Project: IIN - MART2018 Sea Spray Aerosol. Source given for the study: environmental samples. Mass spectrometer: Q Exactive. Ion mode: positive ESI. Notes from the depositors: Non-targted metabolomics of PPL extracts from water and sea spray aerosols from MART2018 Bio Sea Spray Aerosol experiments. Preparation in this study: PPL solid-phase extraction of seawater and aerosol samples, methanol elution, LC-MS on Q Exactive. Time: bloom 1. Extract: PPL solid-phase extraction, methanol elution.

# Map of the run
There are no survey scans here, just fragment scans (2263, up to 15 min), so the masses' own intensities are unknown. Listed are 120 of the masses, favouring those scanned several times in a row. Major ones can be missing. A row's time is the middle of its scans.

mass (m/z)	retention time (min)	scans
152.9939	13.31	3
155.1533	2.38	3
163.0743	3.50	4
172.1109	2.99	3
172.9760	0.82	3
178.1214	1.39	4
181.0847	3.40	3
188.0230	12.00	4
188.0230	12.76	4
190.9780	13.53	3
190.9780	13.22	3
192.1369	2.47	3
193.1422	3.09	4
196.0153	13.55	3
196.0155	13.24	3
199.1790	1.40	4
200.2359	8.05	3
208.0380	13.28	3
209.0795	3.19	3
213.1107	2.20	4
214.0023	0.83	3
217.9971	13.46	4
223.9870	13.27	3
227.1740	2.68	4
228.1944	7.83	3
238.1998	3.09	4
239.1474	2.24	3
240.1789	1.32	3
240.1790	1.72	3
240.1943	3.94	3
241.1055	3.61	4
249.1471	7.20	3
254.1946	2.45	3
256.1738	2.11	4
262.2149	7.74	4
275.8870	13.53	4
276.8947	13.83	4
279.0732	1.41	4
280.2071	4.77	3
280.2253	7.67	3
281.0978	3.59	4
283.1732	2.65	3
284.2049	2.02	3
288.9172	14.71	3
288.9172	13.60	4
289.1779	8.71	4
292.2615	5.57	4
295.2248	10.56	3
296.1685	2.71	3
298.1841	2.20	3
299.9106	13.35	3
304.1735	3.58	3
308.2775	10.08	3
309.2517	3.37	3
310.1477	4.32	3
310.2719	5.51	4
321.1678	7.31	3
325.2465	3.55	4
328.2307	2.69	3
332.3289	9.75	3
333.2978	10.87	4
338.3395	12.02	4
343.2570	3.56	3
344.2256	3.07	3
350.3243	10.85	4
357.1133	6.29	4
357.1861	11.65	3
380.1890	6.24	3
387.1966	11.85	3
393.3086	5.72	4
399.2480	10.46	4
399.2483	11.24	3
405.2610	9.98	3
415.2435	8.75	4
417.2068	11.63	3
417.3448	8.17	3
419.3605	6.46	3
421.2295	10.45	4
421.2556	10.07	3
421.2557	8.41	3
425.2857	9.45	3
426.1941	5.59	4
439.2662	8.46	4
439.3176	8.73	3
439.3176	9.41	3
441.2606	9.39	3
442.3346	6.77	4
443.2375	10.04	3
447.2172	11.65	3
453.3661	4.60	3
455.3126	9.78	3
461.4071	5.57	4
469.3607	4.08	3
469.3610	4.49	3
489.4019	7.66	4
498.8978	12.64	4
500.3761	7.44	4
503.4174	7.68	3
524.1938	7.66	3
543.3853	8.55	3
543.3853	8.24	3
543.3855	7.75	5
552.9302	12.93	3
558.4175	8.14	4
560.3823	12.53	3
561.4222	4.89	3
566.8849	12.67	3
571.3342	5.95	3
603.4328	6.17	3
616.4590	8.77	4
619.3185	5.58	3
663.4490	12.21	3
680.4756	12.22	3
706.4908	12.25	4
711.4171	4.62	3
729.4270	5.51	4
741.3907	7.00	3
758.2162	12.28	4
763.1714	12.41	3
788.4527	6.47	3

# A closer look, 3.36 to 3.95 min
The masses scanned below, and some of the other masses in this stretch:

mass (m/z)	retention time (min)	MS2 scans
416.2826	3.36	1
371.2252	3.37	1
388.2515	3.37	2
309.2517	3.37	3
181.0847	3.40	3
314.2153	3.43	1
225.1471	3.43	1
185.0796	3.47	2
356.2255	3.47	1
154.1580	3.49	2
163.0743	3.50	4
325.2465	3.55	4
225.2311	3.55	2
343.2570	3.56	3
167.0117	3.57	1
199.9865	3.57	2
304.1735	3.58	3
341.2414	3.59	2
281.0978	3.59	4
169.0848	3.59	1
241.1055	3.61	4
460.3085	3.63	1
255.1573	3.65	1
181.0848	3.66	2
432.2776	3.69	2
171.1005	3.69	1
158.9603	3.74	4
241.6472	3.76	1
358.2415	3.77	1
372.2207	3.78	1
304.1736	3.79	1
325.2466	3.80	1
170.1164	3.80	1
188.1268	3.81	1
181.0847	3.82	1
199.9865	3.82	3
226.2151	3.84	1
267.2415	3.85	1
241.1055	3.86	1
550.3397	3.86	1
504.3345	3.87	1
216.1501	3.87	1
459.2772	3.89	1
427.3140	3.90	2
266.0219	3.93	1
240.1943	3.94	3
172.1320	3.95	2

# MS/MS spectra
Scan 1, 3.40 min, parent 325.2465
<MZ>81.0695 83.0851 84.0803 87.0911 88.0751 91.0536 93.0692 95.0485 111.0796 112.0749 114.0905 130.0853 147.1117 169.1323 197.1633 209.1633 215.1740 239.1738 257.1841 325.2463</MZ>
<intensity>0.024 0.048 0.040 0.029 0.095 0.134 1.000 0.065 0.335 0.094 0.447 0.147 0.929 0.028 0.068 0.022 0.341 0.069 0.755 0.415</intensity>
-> Ion C18H33N2O3+, likely [M+H]+ of C18H32N2O3; structure open.
Peaks:
- 83.0851: C6H11+
- 84.0803: C5H10N+
- 88.0751: C4H10NO+
- 91.0536: C7H7+
- 93.0692: C7H9+
- 95.0485: C6H7O+
- 111.0796: C7H11O+
- 112.0749: C6H10NO+
- 114.0905: C6H12NO+
- 130.0853: C6H12NO2+
- 147.1117: C6H15N2O2+
- 197.1633: C11H21N2O+
- 215.1740: C11H23N2O2+
- 239.1738: C13H23N2O2+ (loss of C5H10O)
- 257.1841: C13H25N2O3+ (loss of C5H8)
- 325.2463: precursor

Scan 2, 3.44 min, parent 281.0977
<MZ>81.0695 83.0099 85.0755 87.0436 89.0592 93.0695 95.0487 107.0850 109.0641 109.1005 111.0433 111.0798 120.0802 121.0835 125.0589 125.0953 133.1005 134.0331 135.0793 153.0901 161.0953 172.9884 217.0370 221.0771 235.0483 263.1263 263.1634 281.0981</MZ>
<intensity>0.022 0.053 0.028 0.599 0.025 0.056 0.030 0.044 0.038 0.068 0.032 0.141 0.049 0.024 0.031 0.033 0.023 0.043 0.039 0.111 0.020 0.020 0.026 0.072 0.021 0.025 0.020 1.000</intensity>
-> Ion C12H18NaO6+, likely [M+Na]+ of C12H18O6; structure open.
Peaks:
- 83.0099: C2H4NaO2+
- 87.0436: C4H7O2+
- 89.0592: C4H9O2+
- 93.0695: C7H9+
- 95.0487: C6H7O+
- 107.0850: C8H11+
- 109.0641: C7H9O+
- 109.1005: C8H13+
- 111.0433: C6H7O2+
- 111.0798: C7H11O+
- 125.0589: C7H9O2+
- 125.0953: C8H13O+
- 135.0793: C9H11O+
- 153.0901: C9H13O2+
- 221.0771: C10H14NaO4+ (loss of C2H4O2)
- 281.0981: precursor

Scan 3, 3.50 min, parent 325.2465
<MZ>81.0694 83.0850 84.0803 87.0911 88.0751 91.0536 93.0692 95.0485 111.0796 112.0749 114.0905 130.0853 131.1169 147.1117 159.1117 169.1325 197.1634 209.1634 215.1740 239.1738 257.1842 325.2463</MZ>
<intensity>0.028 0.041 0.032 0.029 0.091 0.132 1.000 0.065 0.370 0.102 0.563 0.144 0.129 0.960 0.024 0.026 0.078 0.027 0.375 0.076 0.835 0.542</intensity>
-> Ion C18H33N2O3+, likely [M+H]+ of C18H32N2O3; structure open.
Peaks:
- 83.0850: C6H11+
- 88.0751: C4H10NO+
- 91.0536: C7H7+
- 93.0692: C7H9+
- 95.0485: C6H7O+
- 111.0796: C7H11O+
- 112.0749: C6H10NO+
- 114.0905: C6H12NO+
- 130.0853: C6H12NO2+
- 131.1169: C6H15N2O+
- 147.1117: C6H15N2O2+
- 197.1634: C11H21N2O+
- 215.1740: C11H23N2O2+
- 239.1738: C13H23N2O2+ (loss of C5H10O)
- 257.1842: C13H25N2O3+ (loss of C5H8)
- 325.2463: precursor

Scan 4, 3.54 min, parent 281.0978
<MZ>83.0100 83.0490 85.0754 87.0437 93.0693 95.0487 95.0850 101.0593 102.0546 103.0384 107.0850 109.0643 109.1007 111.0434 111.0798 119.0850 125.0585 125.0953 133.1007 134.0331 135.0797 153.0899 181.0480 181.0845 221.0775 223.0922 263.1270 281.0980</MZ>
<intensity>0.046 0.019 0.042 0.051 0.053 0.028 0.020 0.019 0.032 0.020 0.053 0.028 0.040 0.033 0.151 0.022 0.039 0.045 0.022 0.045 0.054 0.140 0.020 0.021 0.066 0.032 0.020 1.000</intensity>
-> Mass differences fit C2H4O2 to 221.0775. Fragments with one fitting formula: 153.0899 C9H13O2+, 135.0797 C9H11O+, 125.0953 C8H13O+, 125.0585 C7H9O2+, 119.0850 C9H11+, 111.0798 C7H11O+, 111.0434 C6H7O2+, 109.1007 C8H13+, 109.0643 C7H9O+, 107.0850 C8H11+, 103.0384 C4H7O3+, 102.0546 C4H8NO2+, 101.0593 C5H9O2+, 95.0850 C7H11+, 95.0487 C6H7O+, 93.0693 C7H9+, 87.0437 C4H7O2+, 85.0754 C4H9N2+, 83.0490 C5H7O+. Candidate ion formulas, none certain: C10H13N6O4+ 0.17.

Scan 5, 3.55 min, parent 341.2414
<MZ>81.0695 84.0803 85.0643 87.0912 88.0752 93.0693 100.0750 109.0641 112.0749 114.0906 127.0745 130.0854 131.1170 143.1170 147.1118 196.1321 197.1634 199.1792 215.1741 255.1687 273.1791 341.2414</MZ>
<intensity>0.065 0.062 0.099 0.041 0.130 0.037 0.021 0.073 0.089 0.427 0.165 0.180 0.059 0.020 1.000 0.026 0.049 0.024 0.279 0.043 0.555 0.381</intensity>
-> Ion C18H33N2O4+, likely [M+H]+ of C18H32N2O4; structure open.
Peaks:
- 81.0695: C6H9+
- 84.0803: C5H10N+
- 85.0643: C5H9O+
- 87.0912: C4H11N2+
- 88.0752: C4H10NO+
- 109.0641: C7H9O+
- 112.0749: C6H10NO+
- 114.0906: C6H12NO+
- 127.0745: C7H11O2+
- 130.0854: C6H12NO2+
- 131.1170: C6H15N2O+
- 147.1118: C6H15N2O2+
- 197.1634: C11H21N2O+
- 215.1741: C11H23N2O2+
- 255.1687: C13H23N2O3+ (loss of C5H10O)
- 273.1791: C13H25N2O4+ (loss of C5H8)
- 341.2414: precursor

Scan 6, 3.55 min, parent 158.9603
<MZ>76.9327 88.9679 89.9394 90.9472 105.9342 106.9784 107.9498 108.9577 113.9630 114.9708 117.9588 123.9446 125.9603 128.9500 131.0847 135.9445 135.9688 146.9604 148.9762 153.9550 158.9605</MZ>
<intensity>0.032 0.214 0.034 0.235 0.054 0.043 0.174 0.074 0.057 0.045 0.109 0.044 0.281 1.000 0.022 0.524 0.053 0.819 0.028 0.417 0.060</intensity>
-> Likely inorganic or metal-containing ion.

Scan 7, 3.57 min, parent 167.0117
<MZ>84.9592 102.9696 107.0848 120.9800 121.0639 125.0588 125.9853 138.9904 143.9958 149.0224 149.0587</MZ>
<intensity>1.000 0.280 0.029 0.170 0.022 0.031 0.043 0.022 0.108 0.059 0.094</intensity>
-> Likely inorganic or metal-containing ion.

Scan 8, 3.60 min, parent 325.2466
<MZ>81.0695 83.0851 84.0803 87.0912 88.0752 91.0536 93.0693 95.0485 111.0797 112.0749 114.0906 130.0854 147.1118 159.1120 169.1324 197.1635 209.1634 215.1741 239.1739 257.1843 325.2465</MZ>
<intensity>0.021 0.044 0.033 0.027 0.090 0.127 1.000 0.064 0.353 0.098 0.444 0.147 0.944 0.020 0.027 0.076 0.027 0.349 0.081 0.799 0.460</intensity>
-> Ion C18H33N2O3+, likely [M+H]+ of C18H32N2O3; structure open.
Peaks:
- 83.0851: C6H11+
- 88.0752: C4H10NO+
- 91.0536: C7H7+
- 93.0693: C7H9+
- 95.0485: C6H7O+
- 111.0797: C7H11O+
- 112.0749: C6H10NO+
- 114.0906: C6H12NO+
- 130.0854: C6H12NO2+
- 147.1118: C6H15N2O2+
- 197.1635: C11H21N2O+
- 215.1741: C11H23N2O2+
- 239.1739: C13H23N2O2+ (loss of C5H10O)
- 257.1843: C13H25N2O3+ (loss of C5H8)
- 325.2465: precursor

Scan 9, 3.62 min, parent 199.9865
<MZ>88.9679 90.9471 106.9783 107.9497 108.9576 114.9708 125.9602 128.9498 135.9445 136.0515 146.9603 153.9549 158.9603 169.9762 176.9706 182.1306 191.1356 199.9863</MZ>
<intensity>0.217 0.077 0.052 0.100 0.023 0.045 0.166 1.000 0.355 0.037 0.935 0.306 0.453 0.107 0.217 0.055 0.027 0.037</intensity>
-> Likely inorganic or metal-containing ion.

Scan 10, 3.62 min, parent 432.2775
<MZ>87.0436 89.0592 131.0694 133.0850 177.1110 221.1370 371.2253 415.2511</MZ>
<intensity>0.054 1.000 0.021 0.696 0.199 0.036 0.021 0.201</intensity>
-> Likely Nonaethylene glycol, OCCOCCOCCOCCOCCOCCOCCOCCOCCO (C18H38O10, [M+NH4]+). Likely class: Organooxygen compounds.
Peaks:
- 87.0436: C4H7O2+
- 89.0592: C4H9O2+
- 133.0850: C6H13O3+
- 177.1110: C8H17O4+
- 415.2511: C18H39O10+ (loss of NH3)
Ranked candidates for C18H38O10 [M+NH4]+:
- Nonaethylene glycol, OCCOCCOCCOCCOCCOCCOCCOCCOCCO, p=88%
- other, p=12%

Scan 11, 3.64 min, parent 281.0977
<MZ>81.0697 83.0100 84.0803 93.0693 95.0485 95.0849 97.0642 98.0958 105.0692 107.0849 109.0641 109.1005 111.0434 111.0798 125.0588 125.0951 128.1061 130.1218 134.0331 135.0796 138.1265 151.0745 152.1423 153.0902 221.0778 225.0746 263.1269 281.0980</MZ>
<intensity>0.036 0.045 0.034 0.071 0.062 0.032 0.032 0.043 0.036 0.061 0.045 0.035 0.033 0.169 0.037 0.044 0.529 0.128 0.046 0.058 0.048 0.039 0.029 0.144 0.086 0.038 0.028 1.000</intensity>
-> Composition C12H18NaO6+; not identified further. This scan alone may not settle the call.

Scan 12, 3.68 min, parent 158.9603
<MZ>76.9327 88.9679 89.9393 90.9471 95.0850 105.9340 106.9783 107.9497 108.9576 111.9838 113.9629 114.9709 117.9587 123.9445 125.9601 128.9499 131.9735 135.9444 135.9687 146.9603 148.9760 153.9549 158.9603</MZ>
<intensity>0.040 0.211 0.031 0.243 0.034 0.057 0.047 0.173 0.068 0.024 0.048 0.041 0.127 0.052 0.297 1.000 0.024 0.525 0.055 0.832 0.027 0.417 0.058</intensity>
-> Likely inorganic or metal-containing ion.

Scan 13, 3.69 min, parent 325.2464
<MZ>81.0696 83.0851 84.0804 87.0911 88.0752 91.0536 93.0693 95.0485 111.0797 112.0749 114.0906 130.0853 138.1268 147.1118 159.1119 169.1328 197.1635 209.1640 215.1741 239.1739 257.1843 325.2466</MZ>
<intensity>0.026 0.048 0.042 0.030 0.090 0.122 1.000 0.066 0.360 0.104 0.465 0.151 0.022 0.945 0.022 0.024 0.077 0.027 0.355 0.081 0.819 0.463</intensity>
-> Ion C18H33N2O3+, likely [M+H]+ of C18H32N2O3; structure open.
Peaks:
- 83.0851: C6H11+
- 84.0804: C5H10N+
- 88.0752: C4H10NO+
- 91.0536: C7H7+
- 93.0693: C7H9+
- 95.0485: C6H7O+
- 111.0797: C7H11O+
- 112.0749: C6H10NO+
- 114.0906: C6H12NO+
- 130.0853: C6H12NO2+
- 147.1118: C6H15N2O2+
- 197.1635: C11H21N2O+
- 215.1741: C11H23N2O2+
- 239.1739: C13H23N2O2+ (loss of C5H10O)
- 257.1843: C13H25N2O3+ (loss of C5H8)
- 325.2466: precursor

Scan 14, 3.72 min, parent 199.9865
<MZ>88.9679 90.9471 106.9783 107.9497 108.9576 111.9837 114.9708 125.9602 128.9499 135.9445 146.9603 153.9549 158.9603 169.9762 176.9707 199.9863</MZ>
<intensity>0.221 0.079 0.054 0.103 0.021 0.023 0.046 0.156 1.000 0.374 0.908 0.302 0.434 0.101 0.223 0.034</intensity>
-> Likely inorganic or metal-containing ion.

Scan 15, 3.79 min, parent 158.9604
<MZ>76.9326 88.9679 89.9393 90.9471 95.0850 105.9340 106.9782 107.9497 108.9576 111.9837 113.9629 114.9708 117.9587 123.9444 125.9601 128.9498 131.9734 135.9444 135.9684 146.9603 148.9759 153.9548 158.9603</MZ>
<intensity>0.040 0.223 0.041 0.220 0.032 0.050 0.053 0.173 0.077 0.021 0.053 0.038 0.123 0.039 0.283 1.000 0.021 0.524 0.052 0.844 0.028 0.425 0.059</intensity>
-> Likely inorganic or metal-containing ion.

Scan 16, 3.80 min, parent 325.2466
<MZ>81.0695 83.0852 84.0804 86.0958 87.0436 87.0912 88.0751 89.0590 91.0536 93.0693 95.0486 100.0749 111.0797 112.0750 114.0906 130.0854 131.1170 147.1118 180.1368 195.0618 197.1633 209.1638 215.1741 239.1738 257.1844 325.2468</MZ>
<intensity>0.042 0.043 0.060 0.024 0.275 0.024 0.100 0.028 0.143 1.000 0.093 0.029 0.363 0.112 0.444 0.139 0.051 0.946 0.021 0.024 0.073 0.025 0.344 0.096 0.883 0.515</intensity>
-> Ion C18H33N2O3+, likely [M+H]+ of C18H32N2O3; structure open.
Peaks:
- 81.0695: C6H9+
- 83.0852: C6H11+
- 84.0804: C5H10N+
- 87.0436: C4H7O2+
- 88.0751: C4H10NO+
- 91.0536: C7H7+
- 93.0693: C7H9+
- 95.0486: C6H7O+
- 111.0797: C7H11O+
- 112.0750: C6H10NO+
- 114.0906: C6H12NO+
- 130.0854: C6H12NO2+
- 131.1170: C6H15N2O+
- 147.1118: C6H15N2O2+
- 197.1633: C11H21N2O+
- 215.1741: C11H23N2O2+
- 239.1738: C13H23N2O2+ (loss of C5H10O)
- 257.1844: C13H25N2O3+ (loss of C5H8)
- 325.2468: precursor

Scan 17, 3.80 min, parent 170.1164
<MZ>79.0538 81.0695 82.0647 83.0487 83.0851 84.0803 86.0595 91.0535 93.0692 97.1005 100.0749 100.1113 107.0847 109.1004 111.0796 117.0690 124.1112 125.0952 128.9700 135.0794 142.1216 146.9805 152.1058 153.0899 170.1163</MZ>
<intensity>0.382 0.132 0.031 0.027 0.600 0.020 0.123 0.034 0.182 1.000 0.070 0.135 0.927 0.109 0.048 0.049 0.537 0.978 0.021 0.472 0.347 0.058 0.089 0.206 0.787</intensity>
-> Composition C9H16NO2+; not identified further.
Peaks:
- 79.0538: C6H7+ (loss of C3H9NO2)
- 81.0695: C6H9+ (loss of C3H7NO2)
- 83.0851: C6H11+ (loss of C3H5NO2)
- 86.0595: C4H8NO+ (loss of C5H8O)
- 93.0692: C7H9+ (loss of C2H7NO2)
- 97.1005: C7H13+ (loss of C2H3NO2)
- 100.0749: C5H10NO+ (loss of C4H6O)
- 100.1113: C6H14N+ (loss of C3H2O2)
- 107.0847: C8H11+ (loss of CH5NO2)
- 109.1004: C8H13+ (loss of CH3NO2)
- 111.0796: C7H11O+ (loss of C2H5NO)
- 117.0690: C9H9+ (loss of 2 H2O + NH3)
- 124.1112: C8H14N+ (loss of CH2O2)
- 125.0952: C8H13O+ (loss of CH3NO)
- 135.0794: C9H11O+ (loss of H2O + NH3)
- 142.1216: C8H16NO+ (loss of CO)
- 152.1058: C9H14NO+ (loss of H2O)
- 153.0899: C9H13O2+ (loss of NH3)
- 170.1163: precursor

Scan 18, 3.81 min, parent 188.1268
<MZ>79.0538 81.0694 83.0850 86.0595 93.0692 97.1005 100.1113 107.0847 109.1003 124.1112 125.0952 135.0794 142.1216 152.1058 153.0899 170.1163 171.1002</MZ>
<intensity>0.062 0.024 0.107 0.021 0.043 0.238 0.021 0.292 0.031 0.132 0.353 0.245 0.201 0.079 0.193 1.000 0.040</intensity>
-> [M+H]+ of C9H17NO3; best candidate, uncertain: 9-amino-9-oxononanoic acid, NC(=O)CCCCCCCC(=O)O. Likely class: Fatty Acyls.
Peaks:
- 79.0538: C6H7+
- 83.0850: C6H11+
- 93.0692: C7H9+
- 97.1005: C7H13+ (loss of C2H5NO3)
- 107.0847: C8H11+
- 124.1112: C8H14N+ (loss of CH2O2 + H2O)
- 125.0952: C8H13O+ (loss of CH5NO2)
- 135.0794: C9H11O+ (loss of 2 H2O + NH3)
- 142.1216: C8H16NO+ (loss of CH2O2)
- 152.1058: C9H14NO+ (loss of 2 H2O)
- 153.0899: C9H13O2+ (loss of H2O + NH3)
- 170.1163: C9H16NO2+ (loss of H2O)
Ranked candidates for C9H17NO3 [M+H]+:
- 9-amino-9-oxononanoic acid, NC(=O)CCCCCCCC(=O)O, p=53%
- 8-amino-7-oxononanoic acid, CC(N)C(=O)CCCCCC(=O)O, p=7%
- 8-amino-2-methyl-8-oxooctanoic acid, CC(CCCCCC(N)=O)C(=O)O, p=5%
- other, p=35%

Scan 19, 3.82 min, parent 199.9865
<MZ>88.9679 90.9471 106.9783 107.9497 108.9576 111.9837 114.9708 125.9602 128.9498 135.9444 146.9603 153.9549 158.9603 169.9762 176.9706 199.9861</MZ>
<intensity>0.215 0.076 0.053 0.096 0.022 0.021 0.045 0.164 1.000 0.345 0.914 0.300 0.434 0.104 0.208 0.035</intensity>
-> Likely inorganic or metal-containing ion.

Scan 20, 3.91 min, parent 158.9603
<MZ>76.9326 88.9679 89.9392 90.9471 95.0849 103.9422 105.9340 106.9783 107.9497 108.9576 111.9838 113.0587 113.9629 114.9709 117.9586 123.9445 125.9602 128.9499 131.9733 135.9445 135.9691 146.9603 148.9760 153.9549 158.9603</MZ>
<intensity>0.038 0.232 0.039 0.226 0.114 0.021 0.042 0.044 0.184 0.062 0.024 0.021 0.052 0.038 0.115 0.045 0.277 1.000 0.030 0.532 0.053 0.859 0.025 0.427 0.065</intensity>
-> Likely inorganic or metal-containing ion.

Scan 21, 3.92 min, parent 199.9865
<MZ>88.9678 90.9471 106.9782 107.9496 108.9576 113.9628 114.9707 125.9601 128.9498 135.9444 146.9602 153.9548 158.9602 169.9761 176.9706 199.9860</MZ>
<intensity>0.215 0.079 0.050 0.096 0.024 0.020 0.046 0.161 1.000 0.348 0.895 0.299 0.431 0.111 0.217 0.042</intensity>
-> Likely inorganic or metal-containing ion.

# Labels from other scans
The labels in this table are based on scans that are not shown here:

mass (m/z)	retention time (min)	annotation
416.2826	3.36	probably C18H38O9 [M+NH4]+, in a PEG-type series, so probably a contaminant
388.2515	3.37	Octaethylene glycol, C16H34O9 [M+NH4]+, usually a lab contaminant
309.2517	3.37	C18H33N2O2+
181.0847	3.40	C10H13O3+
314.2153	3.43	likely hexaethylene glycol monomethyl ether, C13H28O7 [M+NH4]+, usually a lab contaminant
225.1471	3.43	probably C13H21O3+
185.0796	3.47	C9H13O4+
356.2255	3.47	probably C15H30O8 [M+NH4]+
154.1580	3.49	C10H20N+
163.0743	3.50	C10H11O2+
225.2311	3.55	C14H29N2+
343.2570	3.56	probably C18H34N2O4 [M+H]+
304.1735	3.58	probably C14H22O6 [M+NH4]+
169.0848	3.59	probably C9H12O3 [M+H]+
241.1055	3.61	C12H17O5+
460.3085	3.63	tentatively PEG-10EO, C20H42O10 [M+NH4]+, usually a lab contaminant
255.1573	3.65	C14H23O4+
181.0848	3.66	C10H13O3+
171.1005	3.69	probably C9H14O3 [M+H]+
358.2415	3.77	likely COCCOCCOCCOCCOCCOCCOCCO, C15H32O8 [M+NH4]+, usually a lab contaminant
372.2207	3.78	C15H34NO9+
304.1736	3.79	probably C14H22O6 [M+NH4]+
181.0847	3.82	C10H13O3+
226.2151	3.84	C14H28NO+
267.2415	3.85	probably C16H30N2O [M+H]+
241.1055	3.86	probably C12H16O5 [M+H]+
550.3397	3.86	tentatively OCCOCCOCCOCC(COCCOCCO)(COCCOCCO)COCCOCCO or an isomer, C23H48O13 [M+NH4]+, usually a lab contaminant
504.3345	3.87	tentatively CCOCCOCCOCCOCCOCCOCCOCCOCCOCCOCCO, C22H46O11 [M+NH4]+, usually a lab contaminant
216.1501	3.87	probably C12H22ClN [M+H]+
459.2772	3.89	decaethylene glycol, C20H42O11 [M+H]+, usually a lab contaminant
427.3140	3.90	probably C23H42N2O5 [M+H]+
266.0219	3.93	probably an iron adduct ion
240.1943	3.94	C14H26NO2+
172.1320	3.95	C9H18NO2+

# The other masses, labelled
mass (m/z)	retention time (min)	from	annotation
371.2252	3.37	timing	probably [M+H]+ of the molecule that gives 388.2515 (Octaethylene glycol), usually a lab contaminant
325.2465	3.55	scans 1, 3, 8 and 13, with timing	probably [M+H-H2O]+ of the molecule that gives 343.2570 (C18H34N2O4)
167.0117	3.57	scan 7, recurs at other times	probably an inorganic or metal-containing ion (perhaps background, or a peak's tail)
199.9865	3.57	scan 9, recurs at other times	probably an inorganic or metal-containing ion (perhaps background, or a peak's tail)
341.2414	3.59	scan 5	probably C18H32N2O4 [M+H]+
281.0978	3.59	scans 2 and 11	probably C12H18O6 [M+Na]+
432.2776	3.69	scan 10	likely Nonaethylene glycol, C18H38O10 [M+NH4]+, usually a lab contaminant
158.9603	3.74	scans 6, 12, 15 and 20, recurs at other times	probably an inorganic or metal-containing ion (perhaps background, or a peak's tail)
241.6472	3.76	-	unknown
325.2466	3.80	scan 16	probably C18H32N2O3 [M+H]+
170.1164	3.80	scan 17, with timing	probably [M+H-H2O]+ of the molecule that gives 188.1268 (tentatively 9-amino-9-oxononanoic acid)
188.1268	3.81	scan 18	tentatively 9-amino-9-oxononanoic acid, C9H17NO3 [M+H]+
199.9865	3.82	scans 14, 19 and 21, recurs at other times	probably an inorganic or metal-containing ion (perhaps background, or a peak's tail)

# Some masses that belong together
- At 3.37 min, 2 masses probably come from one molecule, Octaethylene glycol (C16H34O9), usually a lab contaminant: 388.2515 [M+NH4]+ and 371.2252 [M+H]+.
- At 3.56 min, 2 masses probably come from one molecule, C18H34N2O4: 343.2570 [M+H]+ and 325.2465 [M+H-H2O]+.
- At 3.81 min, 2 masses probably come from one molecule, tentatively 9-amino-9-oxononanoic acid (C9H17NO3): 188.1268 [M+H]+ and 170.1164 [M+H-H2O]+.